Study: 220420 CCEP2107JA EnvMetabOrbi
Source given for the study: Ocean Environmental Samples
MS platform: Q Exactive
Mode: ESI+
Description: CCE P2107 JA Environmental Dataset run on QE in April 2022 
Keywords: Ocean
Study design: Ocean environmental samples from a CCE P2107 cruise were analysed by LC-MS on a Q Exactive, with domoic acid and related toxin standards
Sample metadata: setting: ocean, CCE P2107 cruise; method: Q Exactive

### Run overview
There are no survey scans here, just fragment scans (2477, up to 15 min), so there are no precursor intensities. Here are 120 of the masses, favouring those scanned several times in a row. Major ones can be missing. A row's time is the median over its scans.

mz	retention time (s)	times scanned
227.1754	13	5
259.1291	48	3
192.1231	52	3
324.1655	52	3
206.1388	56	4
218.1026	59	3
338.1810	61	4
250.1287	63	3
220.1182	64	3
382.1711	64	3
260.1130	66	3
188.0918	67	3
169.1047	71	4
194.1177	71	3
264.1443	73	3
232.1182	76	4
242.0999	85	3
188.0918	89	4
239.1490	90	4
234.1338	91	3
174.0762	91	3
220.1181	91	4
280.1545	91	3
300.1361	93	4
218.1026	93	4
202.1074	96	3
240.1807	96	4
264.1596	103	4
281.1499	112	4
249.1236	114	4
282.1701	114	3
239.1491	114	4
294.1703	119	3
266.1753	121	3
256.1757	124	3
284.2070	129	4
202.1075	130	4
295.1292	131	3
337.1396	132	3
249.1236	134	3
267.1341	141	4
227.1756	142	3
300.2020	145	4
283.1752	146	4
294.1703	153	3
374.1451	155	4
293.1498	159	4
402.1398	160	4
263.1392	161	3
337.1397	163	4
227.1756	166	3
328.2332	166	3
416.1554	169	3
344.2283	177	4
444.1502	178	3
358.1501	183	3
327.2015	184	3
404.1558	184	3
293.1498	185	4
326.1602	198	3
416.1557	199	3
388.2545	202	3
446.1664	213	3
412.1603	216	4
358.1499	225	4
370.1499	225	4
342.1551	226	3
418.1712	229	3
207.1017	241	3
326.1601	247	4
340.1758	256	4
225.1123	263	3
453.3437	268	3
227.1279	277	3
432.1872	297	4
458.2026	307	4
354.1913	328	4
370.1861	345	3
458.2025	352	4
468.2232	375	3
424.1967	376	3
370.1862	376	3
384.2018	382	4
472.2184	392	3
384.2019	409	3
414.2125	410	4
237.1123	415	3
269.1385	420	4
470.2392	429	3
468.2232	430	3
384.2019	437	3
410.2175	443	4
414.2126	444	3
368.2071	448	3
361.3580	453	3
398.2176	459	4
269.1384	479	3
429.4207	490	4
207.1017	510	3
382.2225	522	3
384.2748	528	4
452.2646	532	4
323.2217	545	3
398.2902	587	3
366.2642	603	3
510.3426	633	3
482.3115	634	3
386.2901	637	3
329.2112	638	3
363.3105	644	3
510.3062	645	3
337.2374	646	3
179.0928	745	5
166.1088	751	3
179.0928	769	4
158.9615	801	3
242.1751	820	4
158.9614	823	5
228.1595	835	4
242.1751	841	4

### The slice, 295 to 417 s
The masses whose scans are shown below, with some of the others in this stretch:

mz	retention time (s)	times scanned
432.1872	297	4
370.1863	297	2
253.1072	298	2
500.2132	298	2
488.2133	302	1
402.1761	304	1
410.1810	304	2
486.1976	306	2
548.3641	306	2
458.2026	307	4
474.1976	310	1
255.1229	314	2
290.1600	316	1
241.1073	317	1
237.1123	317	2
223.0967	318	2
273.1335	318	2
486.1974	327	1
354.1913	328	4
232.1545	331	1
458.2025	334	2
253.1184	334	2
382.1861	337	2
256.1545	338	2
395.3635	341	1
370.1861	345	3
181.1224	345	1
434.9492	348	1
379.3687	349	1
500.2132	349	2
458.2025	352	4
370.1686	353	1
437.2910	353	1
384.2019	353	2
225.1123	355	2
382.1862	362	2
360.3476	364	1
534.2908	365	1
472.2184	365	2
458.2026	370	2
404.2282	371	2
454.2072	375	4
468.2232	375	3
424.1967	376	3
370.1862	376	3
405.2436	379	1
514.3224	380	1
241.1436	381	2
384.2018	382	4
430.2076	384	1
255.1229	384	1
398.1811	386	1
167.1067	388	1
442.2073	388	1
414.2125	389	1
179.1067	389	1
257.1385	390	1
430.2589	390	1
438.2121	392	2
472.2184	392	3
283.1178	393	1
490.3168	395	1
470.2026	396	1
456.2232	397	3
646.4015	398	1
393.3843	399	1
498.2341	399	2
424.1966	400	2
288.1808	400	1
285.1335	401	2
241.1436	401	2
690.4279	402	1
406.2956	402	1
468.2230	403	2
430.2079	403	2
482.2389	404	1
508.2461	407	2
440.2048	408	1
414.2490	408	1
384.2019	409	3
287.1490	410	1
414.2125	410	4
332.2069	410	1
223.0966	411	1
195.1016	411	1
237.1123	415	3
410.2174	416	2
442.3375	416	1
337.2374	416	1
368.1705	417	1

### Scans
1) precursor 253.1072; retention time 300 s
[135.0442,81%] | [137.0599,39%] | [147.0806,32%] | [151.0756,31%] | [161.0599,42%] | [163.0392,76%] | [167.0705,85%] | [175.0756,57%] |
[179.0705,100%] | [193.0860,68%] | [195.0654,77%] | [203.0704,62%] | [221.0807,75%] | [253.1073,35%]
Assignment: Ion formula C13H17O5+; adduct and structure open. (p = 1.00).
Peak formulas, by exact mass: 135.0442 C8H7O2+ (C5H10O3 lost); 137.0599 C8H9O2+ (C5H8O3 lost); 147.0806 C10H11O+ (C3H6O4 lost); 151.0756 C9H11O2+ (C4H6O3 lost); 161.0599 C10H9O2+ (C3H8O3 lost); 163.0392 C9H7O3+ (C4H10O2 lost); 167.0705 C9H11O3+ (C4H6O2 lost); 175.0756 C11H11O2+ (C2H6O3 lost); 179.0705 C10H11O3+ (C3H6O2 lost); 193.0860 C11H13O3+ (C2H4O2 lost); 195.0654 C10H11O4+ (C3H6O lost); 203.0704 C12H11O3+; 221.0807 C12H13O4+ (CH4O lost); 253.1073 precursor

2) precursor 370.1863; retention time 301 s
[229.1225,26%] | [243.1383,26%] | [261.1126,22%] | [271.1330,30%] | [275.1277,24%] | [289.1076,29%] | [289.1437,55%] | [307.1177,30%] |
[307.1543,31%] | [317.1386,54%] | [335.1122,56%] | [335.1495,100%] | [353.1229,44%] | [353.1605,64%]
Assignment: Ion C18H28NO7+, likely [M+NH4]+ of C18H24O7; structure open. (p = 1.00).
Peak formulas, by exact mass: 229.1225 C15H17O2+; 243.1383 C16H19O2+; 261.1126 C15H17O4+; 271.1330 C17H19O3+; 275.1277 C16H19O4+; 289.1076 C16H17O5+; 289.1437 C17H21O4+; 307.1177 C16H19O6+; 307.1543 C17H23O5+ (CH5NO2 lost); 317.1386 C18H21O5+ (2 H2O + NH3 lost); 335.1495 C18H23O6+ (H2O + NH3 lost); 353.1605 C18H25O7+ (NH3 lost)

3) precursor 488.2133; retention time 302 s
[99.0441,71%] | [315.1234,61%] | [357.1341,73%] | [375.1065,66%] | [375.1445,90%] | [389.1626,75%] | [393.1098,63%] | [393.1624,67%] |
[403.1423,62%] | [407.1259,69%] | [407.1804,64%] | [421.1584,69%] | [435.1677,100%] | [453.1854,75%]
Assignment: Ion formula C22H34NO11+; adduct and structure open. (p = 0.97).
Peak formulas, by exact mass: 99.0441 C5H7O2+; 357.1341 C20H21O6+; 375.1445 C20H23O7+; 393.1624 C16H27NO10+•; 421.1584 C17H27NO11+•

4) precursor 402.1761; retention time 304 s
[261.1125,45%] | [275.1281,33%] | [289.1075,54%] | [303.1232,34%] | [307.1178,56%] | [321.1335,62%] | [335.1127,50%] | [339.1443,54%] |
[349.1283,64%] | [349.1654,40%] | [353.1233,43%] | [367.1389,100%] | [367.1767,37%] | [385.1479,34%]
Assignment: Ion C18H28NO9+, likely [M+NH4]+ of C18H24O9; structure open. (p = 0.99).
Peak formulas, by exact mass: 261.1125 C15H17O4+; 275.1281 C16H19O4+; 289.1075 C16H17O5+; 303.1232 C17H19O5+; 307.1178 C16H19O6+; 321.1335 C17H21O6+; 335.1127 C17H19O7+; 339.1443 C17H23O7+ (CH5NO2 lost); 349.1283 C18H21O7+ (2 H2O + NH3 lost); 353.1233 C17H21O8+; 367.1389 C18H23O8+ (H2O + NH3 lost)

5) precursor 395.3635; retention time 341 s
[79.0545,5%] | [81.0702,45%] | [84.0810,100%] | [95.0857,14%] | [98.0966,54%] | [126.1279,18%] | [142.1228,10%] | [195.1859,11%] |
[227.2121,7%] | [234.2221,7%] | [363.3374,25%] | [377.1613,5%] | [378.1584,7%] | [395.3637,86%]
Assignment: Ion C24H47N2O2+, likely [M+H]+ of C24H46N2O2; structure open. (p = 0.90).
Peak formulas, by exact mass: 79.0545 C6H7+; 81.0702 C6H9+; 84.0810 C5H10N+; 95.0857 C7H11+; 98.0966 C6H12N+; 126.1279 C8H16N+; 142.1228 C8H16NO+; 195.1859 C12H23N2+; 227.2121 C13H27N2O+ (C11H20O lost); 234.2221 C16H28N+ (C8H19NO2 lost); 363.3374 C23H43N2O+ (CH4O lost); 395.3637 precursor

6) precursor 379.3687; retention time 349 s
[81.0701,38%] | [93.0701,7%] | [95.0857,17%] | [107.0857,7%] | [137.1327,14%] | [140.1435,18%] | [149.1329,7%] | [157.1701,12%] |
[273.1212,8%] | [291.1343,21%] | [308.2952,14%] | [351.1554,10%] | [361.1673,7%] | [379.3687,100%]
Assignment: Ion C24H47N2O+, likely [M+H]+ of C24H46N2O; structure open. (p = 0.75).
Peak formulas, by exact mass: 81.0701 C6H9+; 93.0701 C7H9+; 95.0857 C7H11+; 107.0857 C8H11+; 137.1327 C10H17+; 140.1435 C9H18N+; 149.1329 C11H17+; 157.1701 C9H21N2+; 308.2952 C20H38NO+ (C4H9N lost); 379.3687 precursor

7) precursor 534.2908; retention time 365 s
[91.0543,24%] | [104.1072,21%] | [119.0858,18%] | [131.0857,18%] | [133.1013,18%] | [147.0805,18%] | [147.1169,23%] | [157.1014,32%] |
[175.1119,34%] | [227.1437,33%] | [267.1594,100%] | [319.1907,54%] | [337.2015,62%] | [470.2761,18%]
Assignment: Ion formula C25H44NO11+; adduct and structure open. (p = 0.99).
Peak formulas, by exact mass: 91.0543 C7H7+; 119.0858 C9H11+; 147.0805 C10H11O+; 147.1169 C11H15+; 157.1014 C12H13+; 175.1119 C12H15O+; 227.1437 C16H19O+; 267.1594 C15H23O4+; 337.2015 C19H29O5+ (C6H15NO6 lost); 470.2761 C24H40NO8+ (CH2O2 + H2O lost)

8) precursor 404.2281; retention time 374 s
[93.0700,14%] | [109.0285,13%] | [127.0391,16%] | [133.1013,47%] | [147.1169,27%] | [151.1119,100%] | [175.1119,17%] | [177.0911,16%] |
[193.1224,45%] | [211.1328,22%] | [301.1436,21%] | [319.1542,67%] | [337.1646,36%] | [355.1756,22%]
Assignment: Ion C19H34NO8+, likely [M+NH4]+ of C19H30O8; structure open. (p = 1.00).
Peak formulas, by exact mass: 93.0700 C7H9+; 109.0285 C6H5O2+; 127.0391 C6H7O3+; 147.1169 C11H15+; 151.1119 C10H15O+; 175.1119 C12H15O+; 177.0911 C11H13O2+; 193.1224 C12H17O2+; 211.1328 C12H19O3+ (C7H15NO5 lost); 301.1436 C18H21O4+; 319.1542 C18H23O5+; 337.1646 C18H25O6+; 355.1756 C18H27O7+
Ranked candidates for C19H30O8 [M+NH4]+: CCC=CCC1C(=O)CCC1CC(=O)OCC1OC(OC)C(O)C(O)C1O (in silico) 16%; not listed 84%

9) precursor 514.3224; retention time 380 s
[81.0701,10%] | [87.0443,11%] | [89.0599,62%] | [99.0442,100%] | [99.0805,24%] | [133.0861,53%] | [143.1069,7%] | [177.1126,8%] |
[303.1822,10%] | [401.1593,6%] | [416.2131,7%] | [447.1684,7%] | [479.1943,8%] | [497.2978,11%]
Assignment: Ion C23H48NO11+, likely [M+NH4]+ of C23H44O11; structure open. (p = 0.92).
Peak formulas, by exact mass: 81.0701 C6H9+; 87.0443 C4H7O2+; 89.0599 C4H9O2+; 99.0442 C5H7O2+; 99.0805 C6H11O+; 143.1069 C8H15O2+; 177.1126 C8H17O4+; 416.2131 C16H34NO11+ (C7H14 lost)

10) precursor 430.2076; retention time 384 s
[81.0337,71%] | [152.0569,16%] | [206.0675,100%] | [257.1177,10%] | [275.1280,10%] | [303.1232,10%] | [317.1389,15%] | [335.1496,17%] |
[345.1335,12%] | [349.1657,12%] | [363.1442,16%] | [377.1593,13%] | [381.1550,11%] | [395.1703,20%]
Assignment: Ion C20H32NO9+, likely [M+NH4]+ of C20H28O9; structure open. A better scan would help confirm this. (p = 0.87).
Peak formulas, by exact mass: 81.0337 C5H5O+; 303.1232 C17H19O5+; 317.1389 C18H21O5+; 335.1496 C18H23O6+; 345.1335 C19H21O6+; 349.1657 C19H25O6+; 363.1442 C19H23O7+; 377.1593 C20H25O7+ (2 H2O + NH3 lost); 381.1550 C19H25O8+; 395.1703 C20H27O8+ (H2O + NH3 lost)

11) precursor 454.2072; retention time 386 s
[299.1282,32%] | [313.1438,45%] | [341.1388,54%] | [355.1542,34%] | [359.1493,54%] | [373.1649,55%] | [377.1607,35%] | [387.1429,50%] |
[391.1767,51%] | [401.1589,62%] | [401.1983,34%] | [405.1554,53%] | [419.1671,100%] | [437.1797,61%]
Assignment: Ion C22H32NO9+, likely [M+NH4]+ of C22H28O9; structure open. (p = 0.98).
Peak formulas, by exact mass: 313.1438 C19H21O4+; 341.1388 C20H21O5+; 355.1542 C21H23O5+; 359.1493 C20H23O6+; 373.1649 C21H25O6+; 377.1607 C20H25O7+ (C2H7NO2 lost); 401.1589 C22H25O7+ (2 H2O + NH3 lost); 405.1554 C21H25O8+; 437.1797 C22H29O9+ (NH3 lost)

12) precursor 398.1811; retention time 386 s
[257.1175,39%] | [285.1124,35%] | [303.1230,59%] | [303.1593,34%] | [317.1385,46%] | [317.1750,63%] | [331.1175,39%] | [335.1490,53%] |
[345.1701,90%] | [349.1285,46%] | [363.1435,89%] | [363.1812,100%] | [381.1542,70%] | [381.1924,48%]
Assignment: Ion C19H28NO8+, likely [M+NH4]+ of C19H24O8; structure open. (p = 0.97).
Peak formulas, by exact mass: 257.1175 C16H17O3+; 285.1124 C17H17O4+; 303.1230 C17H19O5+; 303.1593 C18H23O4+ (CH5NO4 lost); 317.1385 C18H21O5+; 331.1175 C18H19O6+; 335.1490 C18H23O6+ (CH5NO2 lost); 349.1285 C18H21O7+; 363.1435 C19H23O7+ (H2O + NH3 lost); 381.1542 C19H25O8+ (NH3 lost)

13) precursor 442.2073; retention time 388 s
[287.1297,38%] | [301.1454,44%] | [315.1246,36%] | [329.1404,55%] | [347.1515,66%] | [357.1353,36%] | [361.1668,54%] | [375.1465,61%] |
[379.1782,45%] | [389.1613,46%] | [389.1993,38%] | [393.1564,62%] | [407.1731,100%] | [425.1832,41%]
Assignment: Ion formula C21H32NO9+; adduct and structure open. A better scan would help confirm this.

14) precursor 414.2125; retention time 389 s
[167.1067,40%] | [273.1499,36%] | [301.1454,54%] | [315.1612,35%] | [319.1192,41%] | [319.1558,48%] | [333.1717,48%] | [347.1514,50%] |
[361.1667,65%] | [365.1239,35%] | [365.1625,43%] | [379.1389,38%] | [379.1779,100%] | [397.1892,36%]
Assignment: Ion formula C20H32NO8+; adduct and structure open. A better scan would help confirm this.

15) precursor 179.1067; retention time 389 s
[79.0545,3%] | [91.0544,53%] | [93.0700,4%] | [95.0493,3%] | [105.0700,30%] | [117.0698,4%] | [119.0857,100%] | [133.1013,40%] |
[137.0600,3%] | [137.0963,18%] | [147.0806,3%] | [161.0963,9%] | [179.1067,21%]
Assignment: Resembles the [M+H-H2O]+ spectrum of 3-hydroxy-4,6-nonadienoic acid (CCC=CC=CC(O)CC(=O)O, m/z 153.0910); the precursor differs by +C2H2. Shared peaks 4, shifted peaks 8. That gives C11H15O2+. Likely change: C2H2 more (two carbons and a double bond). The formula is firmer than the structure.
Peak formulas, by exact mass: 79.0545 C6H7+ (C5H8O2 lost); 91.0544 C7H7+ (C4H8O2 lost); 93.0700 C7H9+ (C4H6O2 lost); 95.0493 C6H7O+ (C5H8O lost); 105.0700 C8H9+ (C3H6O2 lost); 117.0698 C9H9+ (C2H6O2 lost); 119.0857 C9H11+ (C2H4O2 lost); 137.0600 C8H9O2+ (C3H6 lost); 137.0963 C9H13O+ (C2H2O lost); 161.0963 C11H13O+ (H2O lost); 179.1067 precursor

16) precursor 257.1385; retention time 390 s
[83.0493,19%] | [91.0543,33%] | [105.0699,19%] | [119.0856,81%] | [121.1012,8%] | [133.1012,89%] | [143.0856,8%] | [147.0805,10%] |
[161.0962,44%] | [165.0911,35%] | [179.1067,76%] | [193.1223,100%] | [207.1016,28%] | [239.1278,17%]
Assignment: Ion C13H21O5+, likely [M+H]+ of C13H20O5; structure open. (p = 0.97).
Peak formulas, by exact mass: 83.0493 C5H7O+ (C8H14O4 lost); 91.0543 C7H7+ (C6H14O5 lost); 105.0699 C8H9+ (C5H12O5 lost); 119.0856 C9H11+ (C4H10O5 lost); 121.1012 C9H13+ (C4H8O5 lost); 143.0856 C11H11+; 147.0805 C10H11O+; 161.0962 C11H13O+; 165.0911 C10H13O2+ (C3H8O3 lost); 179.1067 C11H15O2+ (C2H6O3 lost); 193.1223 C12H17O2+ (CH2O2 + H2O lost); 207.1016 C12H15O3+; 239.1278 C13H19O4+ (H2O lost)

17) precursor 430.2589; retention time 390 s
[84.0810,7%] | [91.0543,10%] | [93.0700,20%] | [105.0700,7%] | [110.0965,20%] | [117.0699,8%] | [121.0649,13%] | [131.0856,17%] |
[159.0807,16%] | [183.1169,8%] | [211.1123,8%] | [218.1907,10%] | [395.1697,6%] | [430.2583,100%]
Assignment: Ion formula C25H36NO5+; adduct and structure open. A better scan would help confirm this. (p = 0.94).
Peak formulas, by exact mass: 84.0810 C5H10N+; 91.0543 C7H7+; 93.0700 C7H9+; 105.0700 C8H9+; 110.0965 C7H12N+; 117.0699 C9H9+; 121.0649 C8H9O+; 159.0807 C11H11O+; 183.1169 C14H15+; 211.1123 C15H15O+; 218.1907 C15H24N+; 430.2583 precursor

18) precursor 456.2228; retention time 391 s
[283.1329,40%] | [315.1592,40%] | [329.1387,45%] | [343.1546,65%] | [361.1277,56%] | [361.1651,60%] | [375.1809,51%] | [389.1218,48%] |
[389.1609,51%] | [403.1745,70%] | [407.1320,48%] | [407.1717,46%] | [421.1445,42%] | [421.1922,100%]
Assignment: Ion C22H34NO9+, likely [M+NH4]+ of C22H30O9; structure open. (p = 0.99).
Peak formulas, by exact mass: 315.1592 C19H23O4+; 329.1387 C19H21O5+; 343.1546 C20H23O5+; 361.1277 C19H21O7+; 361.1651 C20H25O6+; 375.1809 C21H27O6+; 389.1609 C21H25O7+; 403.1745 C22H27O7+ (2 H2O + NH3 lost)

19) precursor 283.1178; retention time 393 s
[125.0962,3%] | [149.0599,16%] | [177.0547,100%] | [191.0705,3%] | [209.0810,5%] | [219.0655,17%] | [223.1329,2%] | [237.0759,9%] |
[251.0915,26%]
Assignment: Ion C14H19O6+, likely [M+H]+ of C14H18O6; structure open. (p = 0.87).
Peak formulas, by exact mass: 149.0599 C9H9O2+ (C5H10O4 lost); 177.0547 C10H9O3+ (C4H10O3 lost); 209.0810 C11H13O4+ (C3H6O2 lost); 219.0655 C12H11O4+; 237.0759 C12H13O5+ (C2H6O lost); 251.0915 C13H15O5+ (CH4O lost)

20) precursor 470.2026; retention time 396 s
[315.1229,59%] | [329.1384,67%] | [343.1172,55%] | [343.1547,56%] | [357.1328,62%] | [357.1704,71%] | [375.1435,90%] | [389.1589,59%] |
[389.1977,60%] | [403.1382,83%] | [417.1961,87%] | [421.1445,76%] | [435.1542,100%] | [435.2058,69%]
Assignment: Ion C22H32NO10+, likely [M+NH4]+ of C22H28O10; structure open. (p = 0.94).
Peak formulas, by exact mass: 329.1384 C19H21O5+; 343.1172 C19H19O6+; 343.1547 C20H23O5+; 357.1328 C20H21O6+; 357.1704 C21H25O5+; 375.1435 C20H23O7+; 389.1589 C21H25O7+; 403.1382 C21H23O8+

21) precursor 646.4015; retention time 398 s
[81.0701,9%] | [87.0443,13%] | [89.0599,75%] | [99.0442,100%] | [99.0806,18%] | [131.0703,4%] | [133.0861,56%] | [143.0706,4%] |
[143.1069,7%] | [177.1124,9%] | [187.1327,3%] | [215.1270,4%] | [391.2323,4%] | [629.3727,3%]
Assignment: Ion C29H60NO14+, likely [M+NH4]+ of C29H56O14; structure open. (p = 0.98).
Peak formulas, by exact mass: 81.0701 C6H9+; 87.0443 C4H7O2+; 89.0599 C4H9O2+; 99.0442 C5H7O2+; 99.0806 C6H11O+; 131.0703 C6H11O3+; 143.0706 C7H11O3+; 143.1069 C8H15O2+; 177.1124 C8H17O4+; 215.1270 C11H19O4+
Ranked candidates for C29H56O14 [M+NH4]+: C#CCOCCOCCOCCOCCOCCOCCOCCOCCOCCOCCOCCOCCOCCO 21%; not listed 79%

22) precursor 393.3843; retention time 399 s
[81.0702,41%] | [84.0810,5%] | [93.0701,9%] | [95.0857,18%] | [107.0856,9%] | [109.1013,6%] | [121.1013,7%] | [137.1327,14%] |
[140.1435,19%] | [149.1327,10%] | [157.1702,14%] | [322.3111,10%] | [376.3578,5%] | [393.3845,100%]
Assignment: Ion C25H49N2O+, likely [M+H]+ of C25H48N2O; structure open. (p = 0.84).
Peak formulas, by exact mass: 81.0702 C6H9+; 84.0810 C5H10N+; 93.0701 C7H9+; 95.0857 C7H11+; 107.0856 C8H11+; 109.1013 C8H13+; 121.1013 C9H13+; 137.1327 C10H17+; 140.1435 C9H18N+; 149.1327 C11H17+; 157.1702 C9H21N2+; 322.3111 C21H40NO+ (C4H9N lost); 376.3578 C25H46NO+ (NH3 lost); 393.3845 precursor

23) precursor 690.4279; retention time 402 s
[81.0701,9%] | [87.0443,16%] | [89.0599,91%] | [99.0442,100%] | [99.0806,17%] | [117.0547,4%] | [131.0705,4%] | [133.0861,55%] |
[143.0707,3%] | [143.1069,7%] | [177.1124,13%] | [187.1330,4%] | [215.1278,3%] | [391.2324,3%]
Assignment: Ion C31H64NO15+, likely [M+NH4]+ of C31H60O15; structure open. (p = 0.99).
Peak formulas, by exact mass: 81.0701 C6H9+; 87.0443 C4H7O2+; 89.0599 C4H9O2+; 99.0442 C5H7O2+; 99.0806 C6H11O+; 143.1069 C8H15O2+; 177.1124 C8H17O4+
Ranked candidates for C31H60O15 [M+NH4]+: C#CCOCCOCCOCCOCCOCCOCCOCCOCCOCCOCCOCCOCCOCCOCCO 19%; C=CC(=O)OCCOCCOCCOCCOCCOCCOCCOCCOCCOCCOCCOCCOCCOCC 6%; not listed 75%

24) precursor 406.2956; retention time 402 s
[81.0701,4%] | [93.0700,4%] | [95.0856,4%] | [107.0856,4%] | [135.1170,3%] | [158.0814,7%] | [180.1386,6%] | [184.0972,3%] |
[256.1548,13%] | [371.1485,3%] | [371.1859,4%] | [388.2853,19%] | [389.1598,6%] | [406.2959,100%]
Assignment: Ion formula C24H40NO4+; adduct and structure open. (p = 1.00).
Peak formulas, by exact mass: 81.0701 C6H9+; 93.0700 C7H9+; 95.0856 C7H11+; 107.0856 C8H11+; 135.1170 C10H15+; 158.0814 C7H12NO3+; 180.1386 C11H18NO+; 184.0972 C9H14NO3+; 256.1548 C13H22NO4+ (C11H18 lost); 388.2853 C24H38NO3+ (H2O lost); 406.2959 precursor

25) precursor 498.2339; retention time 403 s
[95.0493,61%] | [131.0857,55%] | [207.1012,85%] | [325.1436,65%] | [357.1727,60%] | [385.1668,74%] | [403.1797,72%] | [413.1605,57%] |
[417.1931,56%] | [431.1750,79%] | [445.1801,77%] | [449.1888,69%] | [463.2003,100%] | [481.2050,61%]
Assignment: Ion C24H36NO10+, likely [M+NH4]+ of C24H32O10; structure open. (p = 0.97).
Peak formulas, by exact mass: 95.0493 C6H7O+; 207.1012 C12H15O3+; 413.1605 C23H25O7+

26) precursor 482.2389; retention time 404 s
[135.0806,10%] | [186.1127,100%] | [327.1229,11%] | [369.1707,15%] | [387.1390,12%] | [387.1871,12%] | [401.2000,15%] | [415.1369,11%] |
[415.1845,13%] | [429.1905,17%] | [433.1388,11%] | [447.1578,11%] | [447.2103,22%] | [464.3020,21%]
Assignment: Ion formula C24H36NO9+; adduct and structure open. (p = 0.97).
Peak formulas, by exact mass: 135.0806 C9H11O+; 186.1127 C9H16NO3+; 369.1707 C22H25O5+; 415.1845 C19H29NO9+•; 429.1905 C24H29O7+ (2 H2O + NH3 lost)

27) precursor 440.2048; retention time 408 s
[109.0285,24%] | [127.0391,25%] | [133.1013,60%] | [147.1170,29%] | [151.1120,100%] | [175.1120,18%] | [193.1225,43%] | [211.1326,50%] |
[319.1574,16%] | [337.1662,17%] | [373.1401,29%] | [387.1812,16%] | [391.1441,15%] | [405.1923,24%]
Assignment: Fragments with one fitting formula: 151.1120 C10H15O+, 147.1170 C11H15+, 127.0391 C6H7O3+, 109.0285 C6H5O2+. No formula scored well. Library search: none.

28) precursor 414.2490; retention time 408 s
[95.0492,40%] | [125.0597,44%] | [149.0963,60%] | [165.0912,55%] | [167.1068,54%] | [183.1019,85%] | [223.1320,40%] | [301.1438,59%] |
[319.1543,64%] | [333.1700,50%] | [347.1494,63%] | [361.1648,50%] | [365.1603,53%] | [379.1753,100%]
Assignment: Ion C21H36NO7+, likely [M+NH4]+ of C21H32O7; structure open. (p = 0.90).
Peak formulas, by exact mass: 95.0492 C6H7O+; 125.0597 C7H9O2+; 149.0963 C10H13O+; 165.0912 C10H13O2+; 167.1068 C10H15O2+; 183.1019 C10H15O3+; 301.1438 C18H21O4+; 319.1543 C18H23O5+; 333.1700 C19H25O5+

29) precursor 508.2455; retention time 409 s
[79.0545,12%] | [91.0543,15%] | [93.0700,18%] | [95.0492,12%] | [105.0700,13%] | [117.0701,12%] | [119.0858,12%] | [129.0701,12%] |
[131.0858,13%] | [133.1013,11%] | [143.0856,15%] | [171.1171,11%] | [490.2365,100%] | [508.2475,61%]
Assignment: Tentative formulas, best first: C26H39NO7P+ 0.61; C31H35NNaO4+ 0.10. Top candidate: [M+H]+ of C26H38NO7P. Under C26H39NO7P+: peaks explained: 490.2365 C26H37NO6P+, 171.1171 C13H15+, 143.0856 C11H11+, 129.0701 C10H9+, 119.0858 C9H11+, 117.0701 C9H9+, 105.0700 C8H9+, 95.0492 C6H7O+, 93.0700 C7H9+, 91.0543 C7H7+, 79.0545 C6H7+. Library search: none.

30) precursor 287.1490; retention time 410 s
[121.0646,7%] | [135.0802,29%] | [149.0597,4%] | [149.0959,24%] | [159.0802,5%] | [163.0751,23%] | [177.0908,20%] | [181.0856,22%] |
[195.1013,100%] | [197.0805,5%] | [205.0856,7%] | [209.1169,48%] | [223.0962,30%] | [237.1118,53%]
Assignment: Ion C14H23O6+, likely [M+H]+ of C14H22O6; structure open. (p = 0.96).
Peak formulas, by exact mass: 121.0646 C8H9O+ (C6H14O5 lost); 135.0802 C9H11O+ (C5H12O5 lost); 149.0597 C9H9O2+; 149.0959 C10H13O+ (C4H10O5 lost); 159.0802 C11H11O+; 177.0908 C11H13O2+; 181.0856 C10H13O3+ (C4H10O3 lost); 195.1013 C11H15O3+ (C3H8O3 lost); 197.0805 C10H13O4+ (C4H10O2 lost); 205.0856 C12H13O3+; 209.1169 C12H17O3+ (C2H6O3 lost); 223.0962 C12H15O4+; 237.1118 C13H17O4+

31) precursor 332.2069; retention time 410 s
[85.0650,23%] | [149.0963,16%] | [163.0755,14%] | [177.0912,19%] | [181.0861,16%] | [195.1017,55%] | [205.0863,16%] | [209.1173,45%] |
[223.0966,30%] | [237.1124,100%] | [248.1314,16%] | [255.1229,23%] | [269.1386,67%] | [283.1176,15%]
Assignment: Ion C16H30NO6+, likely [M+NH4]+ of C16H26O6; structure open. (p = 0.84).
Peak formulas, by exact mass: 85.0650 C5H9O+; 149.0963 C10H13O+; 163.0755 C10H11O2+; 177.0912 C11H13O2+; 181.0861 C10H13O3+; 237.1124 C13H17O4+; 255.1229 C13H19O5+; 269.1386 C14H21O5+

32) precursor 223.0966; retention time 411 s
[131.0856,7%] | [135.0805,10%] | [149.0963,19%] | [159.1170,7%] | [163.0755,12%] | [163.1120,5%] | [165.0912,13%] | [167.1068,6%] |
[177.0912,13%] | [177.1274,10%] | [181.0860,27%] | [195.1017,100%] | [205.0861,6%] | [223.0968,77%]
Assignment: Level 3: related to the [M+H]+ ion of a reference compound, CC1=C2C3OC(=O)C(C)(O)C3CCC2(C)CCC1=O, with -C3H6 (-42.0470 Da). 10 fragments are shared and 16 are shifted. Ion C12H15O4+, neutral C12H14O4. The link is tentative.
Peak formulas, by exact mass: 135.0805 C9H11O+ (C3H4O3 lost); 149.0963 C10H13O+ (C2H2O3 lost); 163.0755 C10H11O2+ (C2H4O2 lost); 167.1068 C10H15O2+ (C2O2 lost); 177.0912 C11H13O2+ (CH2O2 lost); 195.1017 C11H15O3+ (CO lost); 223.0968 precursor

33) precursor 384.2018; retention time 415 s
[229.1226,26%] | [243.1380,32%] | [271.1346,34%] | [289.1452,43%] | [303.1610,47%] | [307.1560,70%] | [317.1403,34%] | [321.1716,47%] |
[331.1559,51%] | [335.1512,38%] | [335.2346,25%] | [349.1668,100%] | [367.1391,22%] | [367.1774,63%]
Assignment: Ion formula probably C19H30NO7+. Another ion of the same compound would help confirm this.

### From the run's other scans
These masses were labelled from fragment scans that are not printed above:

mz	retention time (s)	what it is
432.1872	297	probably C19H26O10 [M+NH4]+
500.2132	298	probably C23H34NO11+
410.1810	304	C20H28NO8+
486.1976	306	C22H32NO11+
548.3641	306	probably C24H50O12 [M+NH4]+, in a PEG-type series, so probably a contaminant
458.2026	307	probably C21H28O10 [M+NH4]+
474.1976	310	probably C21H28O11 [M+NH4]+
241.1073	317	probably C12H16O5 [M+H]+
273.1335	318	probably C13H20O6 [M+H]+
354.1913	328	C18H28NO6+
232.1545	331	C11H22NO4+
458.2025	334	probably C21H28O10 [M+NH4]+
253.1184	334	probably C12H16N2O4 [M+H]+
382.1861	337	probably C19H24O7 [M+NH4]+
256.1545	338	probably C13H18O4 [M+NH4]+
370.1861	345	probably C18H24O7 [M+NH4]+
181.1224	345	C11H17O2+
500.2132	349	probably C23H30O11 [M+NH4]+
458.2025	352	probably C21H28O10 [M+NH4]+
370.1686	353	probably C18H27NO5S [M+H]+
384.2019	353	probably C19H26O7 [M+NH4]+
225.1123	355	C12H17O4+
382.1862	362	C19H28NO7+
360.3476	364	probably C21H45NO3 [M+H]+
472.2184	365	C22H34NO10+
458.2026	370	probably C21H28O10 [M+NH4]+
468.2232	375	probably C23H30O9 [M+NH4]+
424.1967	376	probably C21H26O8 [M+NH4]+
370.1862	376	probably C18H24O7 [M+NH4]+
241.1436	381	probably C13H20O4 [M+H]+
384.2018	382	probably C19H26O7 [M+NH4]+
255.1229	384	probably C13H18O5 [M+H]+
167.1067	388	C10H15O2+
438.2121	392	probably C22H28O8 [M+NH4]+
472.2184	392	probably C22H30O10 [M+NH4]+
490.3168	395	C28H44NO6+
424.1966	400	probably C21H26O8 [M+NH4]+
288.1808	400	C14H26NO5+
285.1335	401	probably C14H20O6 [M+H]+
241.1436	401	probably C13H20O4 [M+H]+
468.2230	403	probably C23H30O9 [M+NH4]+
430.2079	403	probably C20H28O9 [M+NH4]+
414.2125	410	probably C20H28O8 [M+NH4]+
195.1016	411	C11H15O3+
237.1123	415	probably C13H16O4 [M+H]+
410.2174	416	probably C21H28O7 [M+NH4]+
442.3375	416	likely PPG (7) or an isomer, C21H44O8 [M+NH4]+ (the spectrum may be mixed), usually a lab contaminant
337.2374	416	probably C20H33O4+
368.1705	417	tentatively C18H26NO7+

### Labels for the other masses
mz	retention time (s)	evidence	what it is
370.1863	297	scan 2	probably C18H24O7 [M+NH4]+
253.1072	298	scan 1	C13H17O5+
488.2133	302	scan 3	C22H34NO11+
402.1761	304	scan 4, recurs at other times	probably C18H24O9 [M+NH4]+ (perhaps background, or a peak's tail)
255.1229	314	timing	probably [M+H-H2O]+ of the molecule that gives 273.1335 (C13H20O6)
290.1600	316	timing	probably [M+NH4]+ of the molecule that gives 273.1335 (C13H20O6)
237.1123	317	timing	probably [M+H-2H2O]+ of the molecule that gives 273.1335 (C13H20O6)
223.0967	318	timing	probably [M+H-H2O]+ of the molecule that gives 241.1073 (C12H16O5)
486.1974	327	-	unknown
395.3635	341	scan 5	probably C24H46N2O2 [M+H]+
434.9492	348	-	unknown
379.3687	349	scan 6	probably C24H46N2O [M+H]+
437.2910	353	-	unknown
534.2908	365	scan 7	C25H44NO11+
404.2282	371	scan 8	probably C19H30O8 [M+NH4]+
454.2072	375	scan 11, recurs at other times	probably C22H28O9 [M+NH4]+ (perhaps background, or a peak's tail)
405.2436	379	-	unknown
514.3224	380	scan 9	probably C23H44O11 [M+NH4]+
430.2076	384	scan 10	probably C20H28O9 [M+NH4]+
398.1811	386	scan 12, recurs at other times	probably C19H24O8 [M+NH4]+ (perhaps background, or a peak's tail)
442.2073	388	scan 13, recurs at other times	probably C21H32NO9+ (perhaps background, or a peak's tail)
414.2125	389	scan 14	probably C20H32NO8+
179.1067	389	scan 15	C11H15O2+
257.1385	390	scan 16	probably C13H20O5 [M+H]+
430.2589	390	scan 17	probably C25H36NO5+
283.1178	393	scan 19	probably C14H18O6 [M+H]+
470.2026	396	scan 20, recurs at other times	probably C22H28O10 [M+NH4]+ (perhaps background, or a peak's tail)
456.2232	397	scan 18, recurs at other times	probably C22H30O9 [M+NH4]+ (perhaps background, or a peak's tail)
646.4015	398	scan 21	probably C29H56O14 [M+NH4]+
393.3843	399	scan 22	probably C25H48N2O [M+H]+
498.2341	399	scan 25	probably C24H32O10 [M+NH4]+
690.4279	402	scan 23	probably C31H60O15 [M+NH4]+
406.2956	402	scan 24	C24H40NO4+
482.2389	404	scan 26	C24H36NO9+
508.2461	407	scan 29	unknown
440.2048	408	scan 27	unknown
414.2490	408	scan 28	probably C21H32O7 [M+NH4]+
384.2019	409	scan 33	tentatively C19H30NO7+
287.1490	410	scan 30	probably C14H22O6 [M+H]+
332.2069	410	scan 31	probably C16H26O6 [M+NH4]+
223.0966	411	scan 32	probably C12H14O4 [M+H]+

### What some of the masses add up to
- At 317 s, 2 masses probably come from one molecule, C12H16O5: 241.1073 [M+H]+ and 223.0967 [M+H-H2O]+.
- At 318 s, 4 masses probably come from one molecule, C13H20O6: 273.1335 [M+H]+, 290.1600 [M+NH4]+, 255.1229 [M+H-H2O]+ and 237.1123 [M+H-2H2O]+.